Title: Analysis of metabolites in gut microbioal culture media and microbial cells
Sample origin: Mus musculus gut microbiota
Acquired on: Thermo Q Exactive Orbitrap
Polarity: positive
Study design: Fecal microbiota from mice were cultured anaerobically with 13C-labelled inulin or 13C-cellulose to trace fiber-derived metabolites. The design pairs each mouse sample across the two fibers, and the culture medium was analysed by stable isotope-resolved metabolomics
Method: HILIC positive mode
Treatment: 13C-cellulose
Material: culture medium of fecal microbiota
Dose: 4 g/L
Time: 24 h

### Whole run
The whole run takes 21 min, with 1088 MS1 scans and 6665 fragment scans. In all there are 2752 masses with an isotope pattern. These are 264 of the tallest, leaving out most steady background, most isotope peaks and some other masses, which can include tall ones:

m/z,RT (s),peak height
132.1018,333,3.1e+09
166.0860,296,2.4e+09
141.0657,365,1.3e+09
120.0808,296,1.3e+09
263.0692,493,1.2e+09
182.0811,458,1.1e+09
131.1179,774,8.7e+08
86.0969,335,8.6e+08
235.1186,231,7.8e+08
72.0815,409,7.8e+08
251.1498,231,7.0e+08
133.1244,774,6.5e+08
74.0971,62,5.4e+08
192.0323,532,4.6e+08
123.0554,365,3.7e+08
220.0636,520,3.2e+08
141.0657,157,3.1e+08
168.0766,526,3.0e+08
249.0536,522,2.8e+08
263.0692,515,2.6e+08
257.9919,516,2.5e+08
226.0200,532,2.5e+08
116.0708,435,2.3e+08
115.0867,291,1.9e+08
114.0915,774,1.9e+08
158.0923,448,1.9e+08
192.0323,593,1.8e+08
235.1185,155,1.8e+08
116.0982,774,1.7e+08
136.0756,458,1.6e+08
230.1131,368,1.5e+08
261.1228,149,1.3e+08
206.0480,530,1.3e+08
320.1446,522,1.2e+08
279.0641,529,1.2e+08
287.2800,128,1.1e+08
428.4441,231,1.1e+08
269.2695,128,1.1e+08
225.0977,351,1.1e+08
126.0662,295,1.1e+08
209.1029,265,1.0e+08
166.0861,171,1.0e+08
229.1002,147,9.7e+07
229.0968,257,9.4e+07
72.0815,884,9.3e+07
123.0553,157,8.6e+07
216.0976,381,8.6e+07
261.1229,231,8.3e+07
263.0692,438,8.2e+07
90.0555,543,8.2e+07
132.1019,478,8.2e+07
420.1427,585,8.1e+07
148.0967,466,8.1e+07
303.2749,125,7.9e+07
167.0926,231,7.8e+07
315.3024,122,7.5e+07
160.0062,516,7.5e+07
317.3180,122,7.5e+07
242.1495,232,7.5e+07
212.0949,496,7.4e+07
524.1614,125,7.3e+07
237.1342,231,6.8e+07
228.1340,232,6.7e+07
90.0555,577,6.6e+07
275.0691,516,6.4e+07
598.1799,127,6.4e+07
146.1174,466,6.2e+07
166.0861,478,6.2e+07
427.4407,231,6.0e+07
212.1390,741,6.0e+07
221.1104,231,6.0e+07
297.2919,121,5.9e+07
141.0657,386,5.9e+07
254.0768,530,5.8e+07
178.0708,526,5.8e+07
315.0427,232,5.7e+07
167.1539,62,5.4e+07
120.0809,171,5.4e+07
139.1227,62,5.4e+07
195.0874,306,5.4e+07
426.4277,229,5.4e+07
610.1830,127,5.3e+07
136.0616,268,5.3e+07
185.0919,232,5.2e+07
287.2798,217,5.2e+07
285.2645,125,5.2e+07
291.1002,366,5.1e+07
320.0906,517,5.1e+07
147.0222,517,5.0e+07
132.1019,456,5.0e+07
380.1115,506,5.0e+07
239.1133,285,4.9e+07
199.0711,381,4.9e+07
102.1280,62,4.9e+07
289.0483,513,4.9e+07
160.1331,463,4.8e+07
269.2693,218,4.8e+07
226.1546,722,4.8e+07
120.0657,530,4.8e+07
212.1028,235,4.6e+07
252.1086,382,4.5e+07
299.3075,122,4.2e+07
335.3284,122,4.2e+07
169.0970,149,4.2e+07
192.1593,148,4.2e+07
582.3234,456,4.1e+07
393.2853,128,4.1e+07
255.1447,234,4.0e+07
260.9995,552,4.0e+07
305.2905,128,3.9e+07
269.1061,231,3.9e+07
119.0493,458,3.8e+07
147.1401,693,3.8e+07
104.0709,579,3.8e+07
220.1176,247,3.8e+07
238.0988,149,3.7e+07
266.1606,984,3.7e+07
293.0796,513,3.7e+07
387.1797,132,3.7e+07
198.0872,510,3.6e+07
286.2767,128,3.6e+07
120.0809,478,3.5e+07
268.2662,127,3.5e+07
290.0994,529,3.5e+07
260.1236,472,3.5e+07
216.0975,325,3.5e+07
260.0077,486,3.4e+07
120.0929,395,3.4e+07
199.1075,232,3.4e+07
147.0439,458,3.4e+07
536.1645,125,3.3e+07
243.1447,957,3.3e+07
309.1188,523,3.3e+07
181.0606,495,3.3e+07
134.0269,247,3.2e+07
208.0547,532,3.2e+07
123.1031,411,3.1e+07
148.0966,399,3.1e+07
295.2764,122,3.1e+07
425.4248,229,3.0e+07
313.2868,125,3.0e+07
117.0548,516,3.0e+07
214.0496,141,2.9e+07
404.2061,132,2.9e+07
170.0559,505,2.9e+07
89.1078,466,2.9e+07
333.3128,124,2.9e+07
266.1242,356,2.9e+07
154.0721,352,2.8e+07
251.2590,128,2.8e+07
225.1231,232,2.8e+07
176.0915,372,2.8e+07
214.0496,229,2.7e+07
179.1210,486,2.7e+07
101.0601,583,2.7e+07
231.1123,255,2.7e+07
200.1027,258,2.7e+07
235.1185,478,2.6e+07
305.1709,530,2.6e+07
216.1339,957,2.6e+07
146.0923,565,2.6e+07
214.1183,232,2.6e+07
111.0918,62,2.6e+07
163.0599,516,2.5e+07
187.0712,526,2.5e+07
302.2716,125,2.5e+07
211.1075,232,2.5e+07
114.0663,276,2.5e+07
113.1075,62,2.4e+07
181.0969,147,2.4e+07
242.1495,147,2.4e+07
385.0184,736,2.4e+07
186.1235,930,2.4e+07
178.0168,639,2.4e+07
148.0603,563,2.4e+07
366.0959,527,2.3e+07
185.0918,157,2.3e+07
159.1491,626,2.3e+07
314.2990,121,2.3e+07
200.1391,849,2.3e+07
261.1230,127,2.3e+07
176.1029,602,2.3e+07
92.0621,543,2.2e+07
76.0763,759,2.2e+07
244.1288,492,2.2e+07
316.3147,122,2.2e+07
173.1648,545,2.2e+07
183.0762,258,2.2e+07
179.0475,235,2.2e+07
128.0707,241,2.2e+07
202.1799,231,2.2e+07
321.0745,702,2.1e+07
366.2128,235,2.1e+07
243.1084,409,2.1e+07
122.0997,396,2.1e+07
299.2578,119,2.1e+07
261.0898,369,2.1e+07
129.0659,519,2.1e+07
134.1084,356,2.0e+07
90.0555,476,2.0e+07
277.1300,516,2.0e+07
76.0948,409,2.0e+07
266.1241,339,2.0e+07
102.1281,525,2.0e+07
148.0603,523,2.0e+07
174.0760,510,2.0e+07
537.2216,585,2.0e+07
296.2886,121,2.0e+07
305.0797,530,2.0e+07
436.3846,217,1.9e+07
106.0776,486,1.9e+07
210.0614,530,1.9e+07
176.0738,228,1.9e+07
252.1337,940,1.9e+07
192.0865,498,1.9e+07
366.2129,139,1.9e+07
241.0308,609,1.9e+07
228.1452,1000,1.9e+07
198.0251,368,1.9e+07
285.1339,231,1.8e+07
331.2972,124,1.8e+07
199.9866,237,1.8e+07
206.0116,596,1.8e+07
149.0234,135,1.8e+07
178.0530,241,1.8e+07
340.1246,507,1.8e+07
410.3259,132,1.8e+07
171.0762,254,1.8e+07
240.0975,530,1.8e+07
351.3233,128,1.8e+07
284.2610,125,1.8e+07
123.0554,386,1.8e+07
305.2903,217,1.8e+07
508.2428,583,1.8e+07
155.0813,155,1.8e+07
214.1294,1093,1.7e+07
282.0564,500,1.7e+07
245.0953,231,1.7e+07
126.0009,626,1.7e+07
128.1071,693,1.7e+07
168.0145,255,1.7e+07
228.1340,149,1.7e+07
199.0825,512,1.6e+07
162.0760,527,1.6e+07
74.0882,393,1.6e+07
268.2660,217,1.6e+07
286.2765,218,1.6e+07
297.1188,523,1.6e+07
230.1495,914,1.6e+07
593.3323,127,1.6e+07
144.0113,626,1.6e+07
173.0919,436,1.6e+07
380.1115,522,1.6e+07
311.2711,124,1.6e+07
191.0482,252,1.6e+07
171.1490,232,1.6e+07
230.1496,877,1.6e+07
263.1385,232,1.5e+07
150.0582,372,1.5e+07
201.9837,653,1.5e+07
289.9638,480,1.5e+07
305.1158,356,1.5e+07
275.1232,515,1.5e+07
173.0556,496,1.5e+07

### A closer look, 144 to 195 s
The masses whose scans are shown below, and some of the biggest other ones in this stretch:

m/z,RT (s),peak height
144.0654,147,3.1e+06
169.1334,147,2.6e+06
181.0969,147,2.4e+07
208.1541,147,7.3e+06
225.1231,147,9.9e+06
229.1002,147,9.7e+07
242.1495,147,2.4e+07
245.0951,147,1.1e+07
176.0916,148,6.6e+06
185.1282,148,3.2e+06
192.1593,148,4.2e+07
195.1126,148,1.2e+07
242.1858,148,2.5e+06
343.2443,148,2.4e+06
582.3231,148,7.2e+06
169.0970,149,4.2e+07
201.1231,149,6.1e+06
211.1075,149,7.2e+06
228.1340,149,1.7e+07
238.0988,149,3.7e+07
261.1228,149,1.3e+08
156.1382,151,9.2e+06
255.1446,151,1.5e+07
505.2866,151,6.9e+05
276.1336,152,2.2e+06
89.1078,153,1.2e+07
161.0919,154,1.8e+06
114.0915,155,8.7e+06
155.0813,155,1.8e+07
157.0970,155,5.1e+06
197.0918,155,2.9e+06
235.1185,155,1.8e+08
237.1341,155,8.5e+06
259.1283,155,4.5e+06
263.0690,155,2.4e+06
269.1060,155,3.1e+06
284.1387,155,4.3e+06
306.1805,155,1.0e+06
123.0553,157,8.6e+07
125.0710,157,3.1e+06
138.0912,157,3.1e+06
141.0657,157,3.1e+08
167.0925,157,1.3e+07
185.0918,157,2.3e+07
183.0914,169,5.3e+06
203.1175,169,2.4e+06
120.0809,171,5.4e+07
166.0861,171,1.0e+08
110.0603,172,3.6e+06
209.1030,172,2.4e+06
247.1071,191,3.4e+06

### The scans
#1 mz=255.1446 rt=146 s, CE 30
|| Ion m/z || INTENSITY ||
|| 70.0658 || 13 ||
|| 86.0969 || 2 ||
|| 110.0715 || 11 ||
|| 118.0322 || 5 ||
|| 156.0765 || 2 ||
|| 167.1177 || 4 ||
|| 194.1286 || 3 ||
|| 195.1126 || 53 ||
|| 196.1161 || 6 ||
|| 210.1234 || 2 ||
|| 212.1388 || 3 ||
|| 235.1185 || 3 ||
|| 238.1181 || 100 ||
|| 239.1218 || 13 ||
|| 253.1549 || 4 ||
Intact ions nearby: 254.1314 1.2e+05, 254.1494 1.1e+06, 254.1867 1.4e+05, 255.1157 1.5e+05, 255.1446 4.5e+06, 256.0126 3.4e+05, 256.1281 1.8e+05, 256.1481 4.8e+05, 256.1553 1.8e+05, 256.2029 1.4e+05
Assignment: C11H19N4O3+; most likely C11H18N4O3 as [M+H]+. No structure assigned.
Ranked candidates for C11H18N4O3 [M+H]+: NC(=O)NCCCC1NC(=O)C2CCCN2C1=O (in silico) (0.22) | other (0.78)
Peak assignments: m/z 70.0658 C4H8N+ | m/z 110.0715 C5H8N3+ | m/z 195.1126 C10H15N2O2+ | m/z 238.1181 C11H16N3O3+

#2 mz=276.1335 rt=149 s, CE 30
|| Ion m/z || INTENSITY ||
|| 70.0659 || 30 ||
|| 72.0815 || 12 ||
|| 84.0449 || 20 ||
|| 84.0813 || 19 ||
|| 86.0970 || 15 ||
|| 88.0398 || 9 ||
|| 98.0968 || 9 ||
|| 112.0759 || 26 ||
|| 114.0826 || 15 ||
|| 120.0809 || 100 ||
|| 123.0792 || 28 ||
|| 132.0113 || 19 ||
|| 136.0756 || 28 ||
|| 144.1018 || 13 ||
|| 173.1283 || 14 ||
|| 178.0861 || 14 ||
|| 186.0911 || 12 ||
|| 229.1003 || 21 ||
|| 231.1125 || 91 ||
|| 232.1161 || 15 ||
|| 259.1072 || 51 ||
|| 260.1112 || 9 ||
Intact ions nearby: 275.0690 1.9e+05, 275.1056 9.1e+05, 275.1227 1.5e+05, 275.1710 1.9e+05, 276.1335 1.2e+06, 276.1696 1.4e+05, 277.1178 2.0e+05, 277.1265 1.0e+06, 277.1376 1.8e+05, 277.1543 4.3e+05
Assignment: Best ion formula, uncertain: C14H18N3O3+.
Peak assignments: m/z 70.0659 C4H8N+ | m/z 72.0815 C4H10N+ | m/z 84.0449 C4H6NO+ | m/z 84.0813 C5H10N+ | m/z 86.0970 C5H12N+ | m/z 88.0398 C3H6NO2+ | m/z 98.0968 C6H12N+ | m/z 112.0759 C6H10NO+ | m/z 120.0809 C8H10N+ | m/z 123.0792 C6H9N3+• | m/z 136.0756 C8H10NO+ | m/z 144.1018 C7H14NO2+ | m/z 178.0861 C10H12NO2+ | m/z 186.0911 C12H12NO+ | m/z 231.1125 C13H15N2O2+ | m/z 259.1072 C14H15N2O3+

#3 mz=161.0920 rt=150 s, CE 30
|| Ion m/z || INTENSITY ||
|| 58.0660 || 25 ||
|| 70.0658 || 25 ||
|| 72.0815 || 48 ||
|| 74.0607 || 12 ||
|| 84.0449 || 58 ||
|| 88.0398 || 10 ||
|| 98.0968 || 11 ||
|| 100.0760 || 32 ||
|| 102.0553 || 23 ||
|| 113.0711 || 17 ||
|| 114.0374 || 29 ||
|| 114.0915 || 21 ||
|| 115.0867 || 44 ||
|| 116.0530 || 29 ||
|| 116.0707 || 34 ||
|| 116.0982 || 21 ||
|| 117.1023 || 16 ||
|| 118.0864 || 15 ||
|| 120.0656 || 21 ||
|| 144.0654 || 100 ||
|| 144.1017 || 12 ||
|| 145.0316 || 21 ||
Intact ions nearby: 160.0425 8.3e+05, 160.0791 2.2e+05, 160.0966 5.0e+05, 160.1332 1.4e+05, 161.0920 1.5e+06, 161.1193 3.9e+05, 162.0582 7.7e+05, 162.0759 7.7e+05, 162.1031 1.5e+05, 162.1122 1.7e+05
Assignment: C6H13N2O3+; most likely C6H12N2O3 as [M+H]+. No structure assigned.
Peak assignments: m/z 58.0660 C3H8N+ | m/z 70.0658 C4H8N+ | m/z 72.0815 C4H10N+ | m/z 74.0607 C3H8NO+ | m/z 84.0449 C4H6NO+ | m/z 88.0398 C3H6NO2+ | m/z 100.0760 C5H10NO+ | m/z 102.0553 C4H8NO2+ | m/z 113.0711 C5H9N2O+ | m/z 115.0867 C5H11N2O+ | m/z 116.0707 C5H10NO2+ | m/z 117.1023 C5H13N2O+ | m/z 118.0864 C5H12NO2+ | m/z 120.0656 C4H10NO3+ | m/z 144.0654 C6H10NO3+

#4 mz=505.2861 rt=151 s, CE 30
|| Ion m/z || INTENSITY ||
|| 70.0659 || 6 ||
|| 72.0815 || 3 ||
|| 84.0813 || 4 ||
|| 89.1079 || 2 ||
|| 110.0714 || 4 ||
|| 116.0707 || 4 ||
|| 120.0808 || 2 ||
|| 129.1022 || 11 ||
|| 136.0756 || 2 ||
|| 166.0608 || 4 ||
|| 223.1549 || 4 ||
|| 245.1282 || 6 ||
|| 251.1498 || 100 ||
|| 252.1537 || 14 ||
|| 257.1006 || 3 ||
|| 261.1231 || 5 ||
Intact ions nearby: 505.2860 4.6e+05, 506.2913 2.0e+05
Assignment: Low-mass fragments fit 129.1022 C6H13N2O+, 70.0659 C4H8N+. Candidate ion formulas, none certain: C22H41N4O9+, score 0.17. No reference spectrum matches.

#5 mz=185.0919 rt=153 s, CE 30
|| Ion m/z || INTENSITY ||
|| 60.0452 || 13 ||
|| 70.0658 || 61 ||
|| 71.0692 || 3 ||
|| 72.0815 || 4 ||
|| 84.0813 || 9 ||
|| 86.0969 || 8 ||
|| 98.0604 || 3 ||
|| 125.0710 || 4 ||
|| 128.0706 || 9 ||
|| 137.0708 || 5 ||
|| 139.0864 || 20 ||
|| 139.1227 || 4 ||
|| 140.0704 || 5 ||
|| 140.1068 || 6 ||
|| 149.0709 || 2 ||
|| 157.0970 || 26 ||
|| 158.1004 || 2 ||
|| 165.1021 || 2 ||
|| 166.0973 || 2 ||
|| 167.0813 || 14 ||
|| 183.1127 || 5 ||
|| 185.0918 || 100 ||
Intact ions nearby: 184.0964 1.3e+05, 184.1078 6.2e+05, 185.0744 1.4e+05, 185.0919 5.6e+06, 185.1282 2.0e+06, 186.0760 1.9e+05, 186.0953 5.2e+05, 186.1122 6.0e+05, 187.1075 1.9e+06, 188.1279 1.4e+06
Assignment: Composition C8H13N2O3+; not identified further.
Ranked candidates for C8H12N2O3 [M+H]+: O=C1NC(CO)C(=O)N2CCCC12 (0.47) | other (0.53)
Peak assignments: m/z 60.0452 C2H6NO+ | m/z 70.0658 C4H8N+ | m/z 72.0815 C4H10N+ | m/z 84.0813 C5H10N+ | m/z 86.0969 C5H12N+ | m/z 98.0604 C5H8NO+ | m/z 125.0710 C6H9N2O+ | m/z 128.0706 C6H10NO2+ | m/z 137.0708 C7H9N2O+ | m/z 139.0864 C7H11N2O+ | m/z 140.0704 C7H10NO2+ | m/z 157.0970 C7H13N2O2+ | m/z 167.0813 C8H11N2O2+ | m/z 185.0918 C8H13N2O3+ (precursor)

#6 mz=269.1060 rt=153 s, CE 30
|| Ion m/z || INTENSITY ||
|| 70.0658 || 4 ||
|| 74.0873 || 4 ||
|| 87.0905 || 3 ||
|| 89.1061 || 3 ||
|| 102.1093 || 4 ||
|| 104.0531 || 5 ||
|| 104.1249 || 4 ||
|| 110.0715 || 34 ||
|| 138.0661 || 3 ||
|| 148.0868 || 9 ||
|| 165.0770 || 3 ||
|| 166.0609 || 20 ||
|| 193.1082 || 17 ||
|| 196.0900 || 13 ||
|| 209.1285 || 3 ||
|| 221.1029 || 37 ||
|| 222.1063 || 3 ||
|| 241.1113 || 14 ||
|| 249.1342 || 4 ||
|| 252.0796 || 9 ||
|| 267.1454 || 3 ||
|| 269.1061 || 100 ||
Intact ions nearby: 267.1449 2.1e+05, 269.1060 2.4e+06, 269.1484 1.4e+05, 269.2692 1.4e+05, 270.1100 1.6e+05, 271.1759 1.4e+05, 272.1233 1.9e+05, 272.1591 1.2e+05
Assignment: Formula C11H16N4O2S ([M+H]+), rings plus double bonds: 6. No structure assigned.
Peak assignments: m/z 70.0658 C4H8N+ | m/z 104.0531 C4H10NS+ | m/z 110.0715 C5H8N3+ | m/z 138.0661 C6H8N3O+ | m/z 148.0868 C8H10N3+ | m/z 165.0770 C7H9N4O+ | m/z 166.0609 C7H8N3O2+ | m/z 193.1082 C9H13N4O+ | m/z 196.0900 C9H14N3S+ | m/z 209.1285 C11H17N2O2+ | m/z 221.1029 C10H13N4O2+ | m/z 241.1113 C10H17N4OS+ | m/z 252.0796 C11H14N3O2S+ | m/z 269.1061 C11H17N4O2S+ (precursor)

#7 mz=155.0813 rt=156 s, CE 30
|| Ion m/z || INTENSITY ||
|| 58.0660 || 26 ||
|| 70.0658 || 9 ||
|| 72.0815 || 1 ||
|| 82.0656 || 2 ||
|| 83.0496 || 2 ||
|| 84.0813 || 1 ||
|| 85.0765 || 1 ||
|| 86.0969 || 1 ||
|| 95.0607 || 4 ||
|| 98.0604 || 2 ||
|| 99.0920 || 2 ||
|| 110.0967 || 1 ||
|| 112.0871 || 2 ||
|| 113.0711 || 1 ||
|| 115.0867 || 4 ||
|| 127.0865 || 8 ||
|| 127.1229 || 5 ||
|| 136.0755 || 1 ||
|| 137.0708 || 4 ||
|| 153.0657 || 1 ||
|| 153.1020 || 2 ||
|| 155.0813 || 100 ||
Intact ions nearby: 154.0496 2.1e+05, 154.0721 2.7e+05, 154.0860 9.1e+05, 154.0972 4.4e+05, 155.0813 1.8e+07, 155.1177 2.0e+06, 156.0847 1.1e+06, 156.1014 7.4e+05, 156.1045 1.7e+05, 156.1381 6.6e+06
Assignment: Composition C7H11N2O2+; not identified further. May be an in-source fragment.
Peak assignments: m/z 58.0660 C3H8N+ | m/z 70.0658 C4H8N+ | m/z 82.0656 C5H8N+ | m/z 83.0496 C5H7O+ | m/z 85.0765 C4H9N2+ | m/z 95.0607 C5H7N2+ | m/z 98.0604 C5H8NO+ | m/z 99.0920 C5H11N2+ | m/z 127.0865 C6H11N2O+ | m/z 137.0708 C7H9N2O+ | m/z 155.0813 C7H11N2O2+ (precursor)

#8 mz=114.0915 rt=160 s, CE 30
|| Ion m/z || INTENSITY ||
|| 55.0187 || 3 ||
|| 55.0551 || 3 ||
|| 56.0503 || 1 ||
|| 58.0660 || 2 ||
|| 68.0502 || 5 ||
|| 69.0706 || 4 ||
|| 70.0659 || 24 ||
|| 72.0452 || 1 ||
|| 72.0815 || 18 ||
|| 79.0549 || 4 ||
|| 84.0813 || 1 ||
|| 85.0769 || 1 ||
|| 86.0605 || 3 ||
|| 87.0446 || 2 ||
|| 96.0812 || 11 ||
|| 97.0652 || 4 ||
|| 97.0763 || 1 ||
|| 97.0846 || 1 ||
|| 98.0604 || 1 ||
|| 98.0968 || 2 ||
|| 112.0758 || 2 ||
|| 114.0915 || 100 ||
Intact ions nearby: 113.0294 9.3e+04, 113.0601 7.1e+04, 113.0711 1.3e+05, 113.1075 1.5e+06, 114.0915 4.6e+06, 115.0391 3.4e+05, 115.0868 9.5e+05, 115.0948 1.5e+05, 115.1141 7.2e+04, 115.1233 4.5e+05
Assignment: Composition C6H12NO+; not identified further.
Peak assignments: m/z 55.0187 C3H3O+ | m/z 55.0551 C4H7+ | m/z 56.0503 C3H6N+ | m/z 58.0660 C3H8N+ | m/z 68.0502 C4H6N+ | m/z 69.0706 C5H9+ | m/z 70.0659 C4H8N+ | m/z 72.0452 C3H6NO+ | m/z 72.0815 C4H10N+ | m/z 79.0549 C6H7+ | m/z 86.0605 C4H8NO+ | m/z 96.0812 C6H10N+ | m/z 97.0652 C6H9O+ | m/z 98.0604 C5H8NO+ | m/z 114.0915 C6H12NO+ (precursor)

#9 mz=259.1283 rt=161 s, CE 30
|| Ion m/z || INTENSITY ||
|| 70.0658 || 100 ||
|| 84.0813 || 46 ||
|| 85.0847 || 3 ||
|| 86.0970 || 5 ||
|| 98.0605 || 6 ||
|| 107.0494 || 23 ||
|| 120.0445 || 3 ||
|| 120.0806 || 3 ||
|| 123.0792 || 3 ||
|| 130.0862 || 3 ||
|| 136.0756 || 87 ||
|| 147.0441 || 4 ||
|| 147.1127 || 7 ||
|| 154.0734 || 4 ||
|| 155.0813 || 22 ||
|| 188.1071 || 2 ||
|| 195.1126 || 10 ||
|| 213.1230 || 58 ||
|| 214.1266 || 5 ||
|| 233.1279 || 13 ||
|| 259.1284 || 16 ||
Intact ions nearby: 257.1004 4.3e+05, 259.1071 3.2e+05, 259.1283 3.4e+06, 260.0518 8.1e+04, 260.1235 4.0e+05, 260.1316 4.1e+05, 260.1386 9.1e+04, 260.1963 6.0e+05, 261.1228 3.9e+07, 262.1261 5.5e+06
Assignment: C11H19N2O5+; most likely C11H18N2O5 as [M+H]+. No structure assigned.
Peak assignments: m/z 70.0658 C4H8N+ | m/z 84.0813 C5H10N+ | m/z 86.0970 C5H12N+ | m/z 98.0605 C5H8NO+ | m/z 107.0494 C7H7O+ | m/z 136.0756 C8H10NO+ | m/z 147.0441 C9H7O2+ | m/z 147.1127 C6H15N2O2+ | m/z 155.0813 C7H11N2O2+ | m/z 195.1126 C10H15N2O2+ | m/z 213.1230 C10H17N2O3+ | m/z 259.1284 C11H19N2O5+ (precursor)

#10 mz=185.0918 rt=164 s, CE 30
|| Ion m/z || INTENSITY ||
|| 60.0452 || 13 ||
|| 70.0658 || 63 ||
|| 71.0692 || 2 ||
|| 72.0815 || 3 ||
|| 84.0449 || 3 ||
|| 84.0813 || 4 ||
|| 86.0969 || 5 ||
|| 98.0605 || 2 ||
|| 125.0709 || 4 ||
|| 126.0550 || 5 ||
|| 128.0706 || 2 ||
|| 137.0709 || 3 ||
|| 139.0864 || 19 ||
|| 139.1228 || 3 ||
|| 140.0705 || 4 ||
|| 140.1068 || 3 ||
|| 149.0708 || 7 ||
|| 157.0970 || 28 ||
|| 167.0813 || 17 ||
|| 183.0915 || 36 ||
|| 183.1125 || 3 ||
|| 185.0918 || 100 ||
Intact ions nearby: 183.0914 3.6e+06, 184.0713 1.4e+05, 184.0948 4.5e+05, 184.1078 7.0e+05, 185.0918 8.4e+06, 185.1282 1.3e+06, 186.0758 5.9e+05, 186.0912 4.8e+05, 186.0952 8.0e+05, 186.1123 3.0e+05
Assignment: C8H13N2O3+; most likely C8H12N2O3 as [M+H]+. No structure assigned.
Ranked candidates for C8H12N2O3 [M+H]+: O=C1NC(CO)C(=O)N2CCCC12 (0.32) | O=C1C(CO)NC(=O)N2CCCC12 (0.07) | other (0.61)
Peak assignments: m/z 60.0452 C2H6NO+ | m/z 70.0658 C4H8N+ | m/z 72.0815 C4H10N+ | m/z 84.0449 C4H6NO+ | m/z 84.0813 C5H10N+ | m/z 86.0969 C5H12N+ | m/z 125.0709 C6H9N2O+ | m/z 126.0550 C6H8NO2+ | m/z 137.0709 C7H9N2O+ | m/z 139.0864 C7H11N2O+ | m/z 140.0705 C7H10NO2+ | m/z 149.0708 C8H9N2O+ | m/z 157.0970 C7H13N2O2+ | m/z 167.0813 C8H11N2O2+ | m/z 185.0918 C8H13N2O3+ (precursor)

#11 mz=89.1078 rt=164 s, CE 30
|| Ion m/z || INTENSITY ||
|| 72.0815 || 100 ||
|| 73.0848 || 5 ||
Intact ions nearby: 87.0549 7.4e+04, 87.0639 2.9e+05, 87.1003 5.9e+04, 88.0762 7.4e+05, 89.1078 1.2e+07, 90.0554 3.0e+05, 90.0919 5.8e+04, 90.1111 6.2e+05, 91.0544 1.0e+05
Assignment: C4H13N2+; most likely C4H12N2 as [M+H]+. No structure assigned.
Ranked candidates for C4H12N2 [M+H]+: Putrescine, NCCCCN (0.11) | 1,1-Dimethylethylenediamine, CN(C)CCN (0.05) | N-Ethylethylenediamine, CCNCCN (0.03) | other (0.81)
Peak assignments: m/z 72.0815 C4H10N+

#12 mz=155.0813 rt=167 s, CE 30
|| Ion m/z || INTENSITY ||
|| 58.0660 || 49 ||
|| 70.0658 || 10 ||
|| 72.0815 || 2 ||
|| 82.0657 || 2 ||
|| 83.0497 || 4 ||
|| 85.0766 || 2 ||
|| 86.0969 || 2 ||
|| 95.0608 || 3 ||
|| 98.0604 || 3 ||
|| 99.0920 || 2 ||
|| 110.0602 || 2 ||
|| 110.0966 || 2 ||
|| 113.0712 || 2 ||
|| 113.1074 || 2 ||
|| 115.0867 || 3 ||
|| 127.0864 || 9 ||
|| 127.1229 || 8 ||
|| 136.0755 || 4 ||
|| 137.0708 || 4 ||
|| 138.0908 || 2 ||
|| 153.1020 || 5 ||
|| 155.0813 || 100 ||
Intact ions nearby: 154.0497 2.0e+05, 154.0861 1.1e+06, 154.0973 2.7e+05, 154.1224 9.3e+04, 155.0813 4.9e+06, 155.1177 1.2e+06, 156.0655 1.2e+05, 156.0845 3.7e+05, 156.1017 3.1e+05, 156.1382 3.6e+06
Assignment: C7H11N2O2+; most likely C7H10N2O2 as [M+H]+. No structure assigned.
Ranked candidates for C7H10N2O2 [M+H]+: Cyclo-prolylglycine, O=C1NCC(=O)N2CCCC12 (0.20) | other (0.80)
Peak assignments: m/z 58.0660 C3H8N+ | m/z 70.0658 C4H8N+ | m/z 72.0815 C4H10N+ | m/z 82.0657 C5H8N+ | m/z 83.0497 C5H7O+ | m/z 85.0766 C4H9N2+ | m/z 95.0608 C5H7N2+ | m/z 98.0604 C5H8NO+ | m/z 127.0864 C6H11N2O+ | m/z 137.0708 C7H9N2O+ | m/z 155.0813 C7H11N2O2+ (precursor)

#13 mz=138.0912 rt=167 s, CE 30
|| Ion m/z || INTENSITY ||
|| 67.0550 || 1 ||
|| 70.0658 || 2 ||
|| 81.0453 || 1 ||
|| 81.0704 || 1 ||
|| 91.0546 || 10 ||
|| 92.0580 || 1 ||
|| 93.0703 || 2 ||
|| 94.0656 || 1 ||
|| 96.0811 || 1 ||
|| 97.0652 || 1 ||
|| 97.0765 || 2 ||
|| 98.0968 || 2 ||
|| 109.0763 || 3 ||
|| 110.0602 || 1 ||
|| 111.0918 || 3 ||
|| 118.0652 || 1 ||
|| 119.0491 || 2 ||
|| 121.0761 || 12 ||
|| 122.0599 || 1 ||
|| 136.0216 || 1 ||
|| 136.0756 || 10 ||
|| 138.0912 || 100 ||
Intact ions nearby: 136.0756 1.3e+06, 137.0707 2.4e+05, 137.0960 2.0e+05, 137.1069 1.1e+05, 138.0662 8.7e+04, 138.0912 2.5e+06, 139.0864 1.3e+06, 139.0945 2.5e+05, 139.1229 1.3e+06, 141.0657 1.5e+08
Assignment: C8H12NO+; most likely C8H11NO as [M+H]+. No structure assigned.

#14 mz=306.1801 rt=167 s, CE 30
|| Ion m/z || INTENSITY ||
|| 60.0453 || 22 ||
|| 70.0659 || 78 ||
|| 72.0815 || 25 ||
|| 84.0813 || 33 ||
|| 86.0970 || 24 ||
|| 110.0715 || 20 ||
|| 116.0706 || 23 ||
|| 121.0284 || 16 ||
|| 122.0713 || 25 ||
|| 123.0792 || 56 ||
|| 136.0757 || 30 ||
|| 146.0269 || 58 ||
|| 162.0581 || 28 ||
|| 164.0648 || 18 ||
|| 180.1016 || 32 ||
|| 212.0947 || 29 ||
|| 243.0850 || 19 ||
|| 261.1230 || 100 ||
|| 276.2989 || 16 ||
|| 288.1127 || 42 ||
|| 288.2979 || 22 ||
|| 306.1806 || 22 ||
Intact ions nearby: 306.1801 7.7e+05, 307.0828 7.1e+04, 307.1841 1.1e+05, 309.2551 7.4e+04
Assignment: Mass differences fit C2H7N to 261.1230. Low-mass fragments fit 136.0757 C8H10NO+, 122.0713 C6H8N3+, 116.0706 C5H10NO2+, 110.0715 C5H8N3+, 86.0970 C5H12N+, 84.0813 C5H10N+, 72.0815 C4H10N+, 70.0659 C4H8N+. Possible markers: 136.0757 (tyrosine immonium), 110.0715 (histidine immonium), 86.0970 (leucine or isoleucine immonium). No formula scored well. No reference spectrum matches.

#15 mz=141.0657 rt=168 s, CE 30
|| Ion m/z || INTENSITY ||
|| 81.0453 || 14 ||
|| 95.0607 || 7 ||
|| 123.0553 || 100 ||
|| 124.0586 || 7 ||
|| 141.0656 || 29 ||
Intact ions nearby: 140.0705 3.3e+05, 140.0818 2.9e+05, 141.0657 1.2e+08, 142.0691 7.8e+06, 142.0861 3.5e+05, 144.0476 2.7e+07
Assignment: [M+H]+ of C6H8N2O2; best candidate, uncertain: imidazole propionate, O=C(O)CCc1c[nH]cn1.
Ranked candidates for C6H8N2O2 [M+H]+: imidazole propionate, O=C(O)CCc1c[nH]cn1 (0.53) | 2-(1,2-dihydropyrazin-2-yl)acetic acid, O=C(O)CC1C=NC=CN1 (0.05) | other (0.42)
Peak assignments: m/z 81.0453 C4H5N2+ | m/z 95.0607 C5H7N2+ | m/z 123.0553 C6H7N2O+ | m/z 141.0656 C6H9N2O2+ (precursor)

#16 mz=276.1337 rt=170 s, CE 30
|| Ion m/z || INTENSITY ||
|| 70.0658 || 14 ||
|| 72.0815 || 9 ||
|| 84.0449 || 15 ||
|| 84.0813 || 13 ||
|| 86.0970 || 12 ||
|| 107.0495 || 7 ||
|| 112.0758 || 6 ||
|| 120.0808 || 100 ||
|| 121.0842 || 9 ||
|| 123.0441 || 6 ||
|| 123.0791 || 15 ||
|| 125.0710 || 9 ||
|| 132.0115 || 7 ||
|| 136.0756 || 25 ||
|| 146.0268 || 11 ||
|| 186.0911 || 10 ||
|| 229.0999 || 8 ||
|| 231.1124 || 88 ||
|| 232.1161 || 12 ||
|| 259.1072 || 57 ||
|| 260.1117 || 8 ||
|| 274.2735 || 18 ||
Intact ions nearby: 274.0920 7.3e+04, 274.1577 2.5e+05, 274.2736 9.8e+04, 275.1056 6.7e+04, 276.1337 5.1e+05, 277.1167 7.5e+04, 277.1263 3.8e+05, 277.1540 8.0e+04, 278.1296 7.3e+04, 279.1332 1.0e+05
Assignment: Best ion formula, uncertain: C14H18N3O3+.
Peak assignments: m/z 70.0658 C4H8N+ | m/z 72.0815 C4H10N+ | m/z 84.0449 C4H6NO+ | m/z 84.0813 C5H10N+ | m/z 86.0970 C5H12N+ | m/z 107.0495 C7H7O+ | m/z 112.0758 C6H10NO+ | m/z 120.0808 C8H10N+ | m/z 123.0441 C7H7O2+ | m/z 123.0791 C6H9N3+• | m/z 125.0710 C6H9N2O+ | m/z 136.0756 C8H10NO+ | m/z 186.0911 C12H12NO+ | m/z 231.1124 C13H15N2O2+ | m/z 259.1072 C14H15N2O3+

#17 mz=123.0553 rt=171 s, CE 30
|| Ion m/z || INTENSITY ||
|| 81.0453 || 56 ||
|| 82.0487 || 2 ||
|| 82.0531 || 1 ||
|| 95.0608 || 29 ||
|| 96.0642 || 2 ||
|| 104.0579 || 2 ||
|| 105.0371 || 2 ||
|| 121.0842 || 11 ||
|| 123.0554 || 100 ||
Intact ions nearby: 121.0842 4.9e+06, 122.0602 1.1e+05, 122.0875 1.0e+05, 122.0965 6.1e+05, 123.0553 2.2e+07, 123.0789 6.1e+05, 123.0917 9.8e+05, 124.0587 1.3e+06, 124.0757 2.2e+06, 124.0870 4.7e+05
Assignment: Appears at about the same time as scan 15, and the two masses fit one molecule, C6H8N2O2, as [M+H]+ there and [M+H-H2O]+ here. The ion is then C6H7N2O+.
Peak assignments: m/z 81.0453 C4H5N2+ | m/z 95.0608 C5H7N2+ | m/z 123.0554 C6H7N2O+ (precursor)

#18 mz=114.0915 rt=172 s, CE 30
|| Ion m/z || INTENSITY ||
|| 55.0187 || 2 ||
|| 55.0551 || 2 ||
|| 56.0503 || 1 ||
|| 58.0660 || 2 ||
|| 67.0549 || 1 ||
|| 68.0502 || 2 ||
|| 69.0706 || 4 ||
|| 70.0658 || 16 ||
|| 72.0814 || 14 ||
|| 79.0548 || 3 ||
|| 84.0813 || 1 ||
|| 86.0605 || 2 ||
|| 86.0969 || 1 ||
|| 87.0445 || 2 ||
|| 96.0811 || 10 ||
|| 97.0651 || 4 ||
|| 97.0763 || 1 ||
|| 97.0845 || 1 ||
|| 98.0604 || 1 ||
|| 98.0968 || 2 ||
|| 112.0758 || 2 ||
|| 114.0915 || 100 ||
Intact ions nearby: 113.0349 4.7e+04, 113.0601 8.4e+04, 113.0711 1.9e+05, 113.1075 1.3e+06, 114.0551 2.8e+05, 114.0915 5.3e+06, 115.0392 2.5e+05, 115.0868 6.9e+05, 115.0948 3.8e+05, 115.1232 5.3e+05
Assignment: Composition C6H12NO+; not identified further. May be an in-source fragment.
Peak assignments: m/z 55.0187 C3H3O+ | m/z 55.0551 C4H7+ | m/z 56.0503 C3H6N+ | m/z 58.0660 C3H8N+ | m/z 67.0549 C5H7+ | m/z 68.0502 C4H6N+ | m/z 69.0706 C5H9+ | m/z 70.0658 C4H8N+ | m/z 72.0814 C4H10N+ | m/z 79.0548 C6H7+ | m/z 84.0813 C5H10N+ | m/z 86.0605 C4H8NO+ | m/z 96.0811 C6H10N+ | m/z 97.0651 C6H9O+ | m/z 98.0604 C5H8NO+ | m/z 114.0915 C6H12NO+ (precursor)

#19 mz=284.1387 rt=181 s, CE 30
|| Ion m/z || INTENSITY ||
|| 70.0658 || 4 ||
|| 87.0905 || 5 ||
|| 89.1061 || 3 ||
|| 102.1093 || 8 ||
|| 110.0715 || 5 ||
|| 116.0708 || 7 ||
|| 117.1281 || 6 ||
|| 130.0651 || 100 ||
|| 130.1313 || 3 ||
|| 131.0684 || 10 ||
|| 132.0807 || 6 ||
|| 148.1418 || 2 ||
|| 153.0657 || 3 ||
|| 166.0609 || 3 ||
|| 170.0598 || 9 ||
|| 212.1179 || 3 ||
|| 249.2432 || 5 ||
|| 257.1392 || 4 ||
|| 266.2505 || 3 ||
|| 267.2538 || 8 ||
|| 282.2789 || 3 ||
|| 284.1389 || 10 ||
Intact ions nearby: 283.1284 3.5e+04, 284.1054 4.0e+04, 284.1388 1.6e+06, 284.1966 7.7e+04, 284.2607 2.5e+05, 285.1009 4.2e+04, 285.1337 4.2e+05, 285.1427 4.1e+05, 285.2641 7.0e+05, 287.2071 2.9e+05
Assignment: Tentative: cyclo(L-Trp-L-Pro) (C16H17N3O2, [M+H]+), C1CCN2C(=O)C(Cc3c[nH]c4ccccc34)NC(=O)C12, or a close isomer.
Peak assignments: m/z 130.0651 C9H8N+ | m/z 132.0807 C9H10N+ | m/z 153.0657 C7H9N2O2+ | m/z 170.0598 C11H8NO+ | m/z 284.1389 C16H18N3O2+ (precursor)

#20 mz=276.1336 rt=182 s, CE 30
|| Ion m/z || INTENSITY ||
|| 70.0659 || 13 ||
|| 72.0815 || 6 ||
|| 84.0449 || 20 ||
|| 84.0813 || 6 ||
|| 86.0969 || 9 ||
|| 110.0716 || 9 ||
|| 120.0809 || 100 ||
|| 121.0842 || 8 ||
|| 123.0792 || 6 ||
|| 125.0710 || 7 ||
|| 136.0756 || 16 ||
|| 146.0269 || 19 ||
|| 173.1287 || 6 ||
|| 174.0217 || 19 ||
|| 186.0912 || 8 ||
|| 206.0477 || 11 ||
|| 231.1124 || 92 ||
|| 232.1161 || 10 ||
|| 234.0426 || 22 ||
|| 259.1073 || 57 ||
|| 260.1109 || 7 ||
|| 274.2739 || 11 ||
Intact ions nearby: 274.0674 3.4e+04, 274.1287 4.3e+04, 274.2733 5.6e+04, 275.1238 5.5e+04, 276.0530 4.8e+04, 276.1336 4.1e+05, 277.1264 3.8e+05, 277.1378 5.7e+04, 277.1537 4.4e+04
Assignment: Best ion formula, uncertain: C14H18N3O3+.
Peak assignments: m/z 70.0659 C4H8N+ | m/z 72.0815 C4H10N+ | m/z 84.0449 C4H6NO+ | m/z 84.0813 C5H10N+ | m/z 86.0969 C5H12N+ | m/z 110.0716 C5H8N3+ | m/z 120.0809 C8H10N+ | m/z 125.0710 C6H9N2O+ | m/z 136.0756 C8H10NO+ | m/z 186.0912 C12H12NO+ | m/z 231.1124 C13H15N2O2+ | m/z 259.1073 C14H15N2O3+

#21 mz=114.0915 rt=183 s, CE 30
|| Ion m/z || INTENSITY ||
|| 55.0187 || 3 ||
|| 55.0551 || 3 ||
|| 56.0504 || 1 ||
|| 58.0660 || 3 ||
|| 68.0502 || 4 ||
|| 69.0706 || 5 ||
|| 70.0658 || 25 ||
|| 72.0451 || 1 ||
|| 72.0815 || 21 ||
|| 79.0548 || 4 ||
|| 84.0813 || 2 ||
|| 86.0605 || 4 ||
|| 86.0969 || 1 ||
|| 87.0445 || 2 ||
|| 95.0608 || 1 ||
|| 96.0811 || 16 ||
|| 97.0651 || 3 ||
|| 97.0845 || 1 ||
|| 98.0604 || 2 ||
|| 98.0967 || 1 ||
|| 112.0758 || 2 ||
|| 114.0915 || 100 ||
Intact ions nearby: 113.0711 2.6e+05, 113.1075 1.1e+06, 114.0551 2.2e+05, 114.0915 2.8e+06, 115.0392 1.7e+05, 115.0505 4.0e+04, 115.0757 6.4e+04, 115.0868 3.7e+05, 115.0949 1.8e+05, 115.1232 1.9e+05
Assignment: Composition C6H12NO+; not identified further.
Peak assignments: m/z 55.0187 C3H3O+ | m/z 55.0551 C4H7+ | m/z 56.0504 C3H6N+ | m/z 58.0660 C3H8N+ | m/z 68.0502 C4H6N+ | m/z 69.0706 C5H9+ | m/z 70.0658 C4H8N+ | m/z 72.0451 C3H6NO+ | m/z 72.0815 C4H10N+ | m/z 79.0548 C6H7+ | m/z 84.0813 C5H10N+ | m/z 86.0605 C4H8NO+ | m/z 86.0969 C5H12N+ | m/z 96.0811 C6H10N+ | m/z 97.0651 C6H9O+ | m/z 98.0604 C5H8NO+ | m/z 114.0915 C6H12NO+ (precursor)

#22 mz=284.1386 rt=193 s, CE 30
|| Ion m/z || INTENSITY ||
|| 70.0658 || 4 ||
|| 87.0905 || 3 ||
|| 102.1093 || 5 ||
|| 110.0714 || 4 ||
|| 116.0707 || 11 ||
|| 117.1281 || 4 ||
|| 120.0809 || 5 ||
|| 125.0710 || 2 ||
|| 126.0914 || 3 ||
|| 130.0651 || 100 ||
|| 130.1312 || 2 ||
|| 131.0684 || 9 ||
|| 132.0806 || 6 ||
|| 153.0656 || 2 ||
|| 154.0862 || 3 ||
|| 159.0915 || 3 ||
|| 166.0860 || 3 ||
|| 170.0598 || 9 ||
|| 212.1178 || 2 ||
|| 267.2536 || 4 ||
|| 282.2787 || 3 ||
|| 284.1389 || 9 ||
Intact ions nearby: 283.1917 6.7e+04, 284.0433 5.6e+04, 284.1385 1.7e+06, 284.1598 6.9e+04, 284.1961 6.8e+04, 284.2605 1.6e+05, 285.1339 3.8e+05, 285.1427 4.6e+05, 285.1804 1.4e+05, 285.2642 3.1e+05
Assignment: Formula C16H17N3O2, ion [M+H]+. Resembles cyclo(L-Trp-L-Pro) (O=C1NC(Cc2c[nH]c3ccccc23)C(=O)N2CCCC12) but not peak for peak; possibly an isomer.
Peak assignments: m/z 125.0710 C6H9N2O+ | m/z 130.0651 C9H8N+ | m/z 132.0806 C9H10N+ | m/z 153.0656 C7H9N2O2+ | m/z 159.0915 C10H11N2+ | m/z 170.0598 C11H8NO+ | m/z 284.1389 C16H18N3O2+ (precursor)

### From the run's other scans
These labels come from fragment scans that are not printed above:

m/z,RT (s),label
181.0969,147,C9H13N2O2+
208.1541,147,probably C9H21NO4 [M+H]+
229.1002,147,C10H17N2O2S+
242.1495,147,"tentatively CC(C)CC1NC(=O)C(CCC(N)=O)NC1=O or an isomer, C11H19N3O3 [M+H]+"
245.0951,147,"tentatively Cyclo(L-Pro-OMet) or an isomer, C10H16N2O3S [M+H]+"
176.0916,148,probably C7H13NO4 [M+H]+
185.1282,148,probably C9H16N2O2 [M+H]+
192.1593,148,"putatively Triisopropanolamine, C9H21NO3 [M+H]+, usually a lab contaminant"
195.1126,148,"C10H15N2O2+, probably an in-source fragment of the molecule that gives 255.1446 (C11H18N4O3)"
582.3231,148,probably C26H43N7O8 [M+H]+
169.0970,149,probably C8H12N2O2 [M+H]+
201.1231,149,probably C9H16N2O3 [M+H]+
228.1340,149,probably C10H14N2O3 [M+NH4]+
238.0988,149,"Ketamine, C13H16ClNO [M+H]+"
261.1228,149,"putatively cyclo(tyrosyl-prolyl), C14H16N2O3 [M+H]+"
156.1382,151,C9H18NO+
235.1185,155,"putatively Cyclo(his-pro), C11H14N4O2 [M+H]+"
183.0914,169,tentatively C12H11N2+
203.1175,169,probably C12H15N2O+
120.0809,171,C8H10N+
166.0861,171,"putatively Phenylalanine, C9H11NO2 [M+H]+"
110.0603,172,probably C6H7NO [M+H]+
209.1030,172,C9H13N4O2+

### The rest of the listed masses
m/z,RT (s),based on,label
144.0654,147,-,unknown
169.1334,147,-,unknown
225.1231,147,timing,probably [M+H-NH3]+ of the molecule that gives 242.1495 (tentatively CC(C)CC1NC(=O)C(CCC(N)=O)NC1=O or an isomer)
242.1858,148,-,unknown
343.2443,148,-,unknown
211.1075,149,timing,probably [M+H]+ of the molecule that gives 228.1340 (C10H14N2O3)
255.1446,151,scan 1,probably C11H18N4O3 [M+H]+
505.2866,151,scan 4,unknown
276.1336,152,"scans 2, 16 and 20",tentatively C14H18N3O3+
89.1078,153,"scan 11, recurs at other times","probably C4H12N2 [M+H]+ (perhaps background, or a peak's tail)"
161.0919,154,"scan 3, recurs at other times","probably C6H12N2O3 [M+H]+ (perhaps background, or a peak's tail)"
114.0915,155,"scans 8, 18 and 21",C6H12NO+
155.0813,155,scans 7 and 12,probably C7H10N2O2 [M+H]+
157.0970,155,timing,probably an in-source fragment of the molecule that gives 185.0918 (C8H12N2O3)
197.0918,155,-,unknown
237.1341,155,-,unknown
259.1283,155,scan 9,probably C11H18N2O5 [M+H]+
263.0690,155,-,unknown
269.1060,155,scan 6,probably C11H16N4O2S [M+H]+
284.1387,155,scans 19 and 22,"tentatively cyclo(L-Trp-L-Pro) or an isomer, C16H17N3O2 [M+H]+"
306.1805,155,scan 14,unknown
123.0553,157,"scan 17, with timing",probably [M+H-H2O]+ of the molecule that gives 141.0657 (tentatively imidazole propionate)
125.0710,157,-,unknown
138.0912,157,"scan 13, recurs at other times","probably C8H11NO [M+H]+ (perhaps background, or a peak's tail)"
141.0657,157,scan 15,"tentatively imidazole propionate, C6H8N2O2 [M+H]+"
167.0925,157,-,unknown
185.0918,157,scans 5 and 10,probably C8H12N2O3 [M+H]+
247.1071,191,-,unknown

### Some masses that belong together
- At 147 s, 2 masses probably come from one molecule, tentatively CC(C)CC1NC(=O)C(CCC(N)=O)NC1=O or an isomer (C11H19N3O3): 242.1495 [M+H]+ and 225.1231 [M+H-NH3]+.
- At 149 s, 2 masses probably come from one molecule, C10H14N2O3: 228.1340 [M+NH4]+ and 211.1075 [M+H]+.
- At 151 s, 2 masses probably come from one molecule, C11H18N4O3: 255.1446 [M+H]+ and 195.1126 fragment.
- At 157 s, 2 masses probably come from one molecule, tentatively imidazole propionate (C6H8N2O2): 141.0657 [M+H]+ and 123.0553 [M+H-H2O]+.
- At 157 s, 2 masses probably come from one molecule, C8H12N2O3: 185.0918 [M+H]+ and 157.0970 fragment.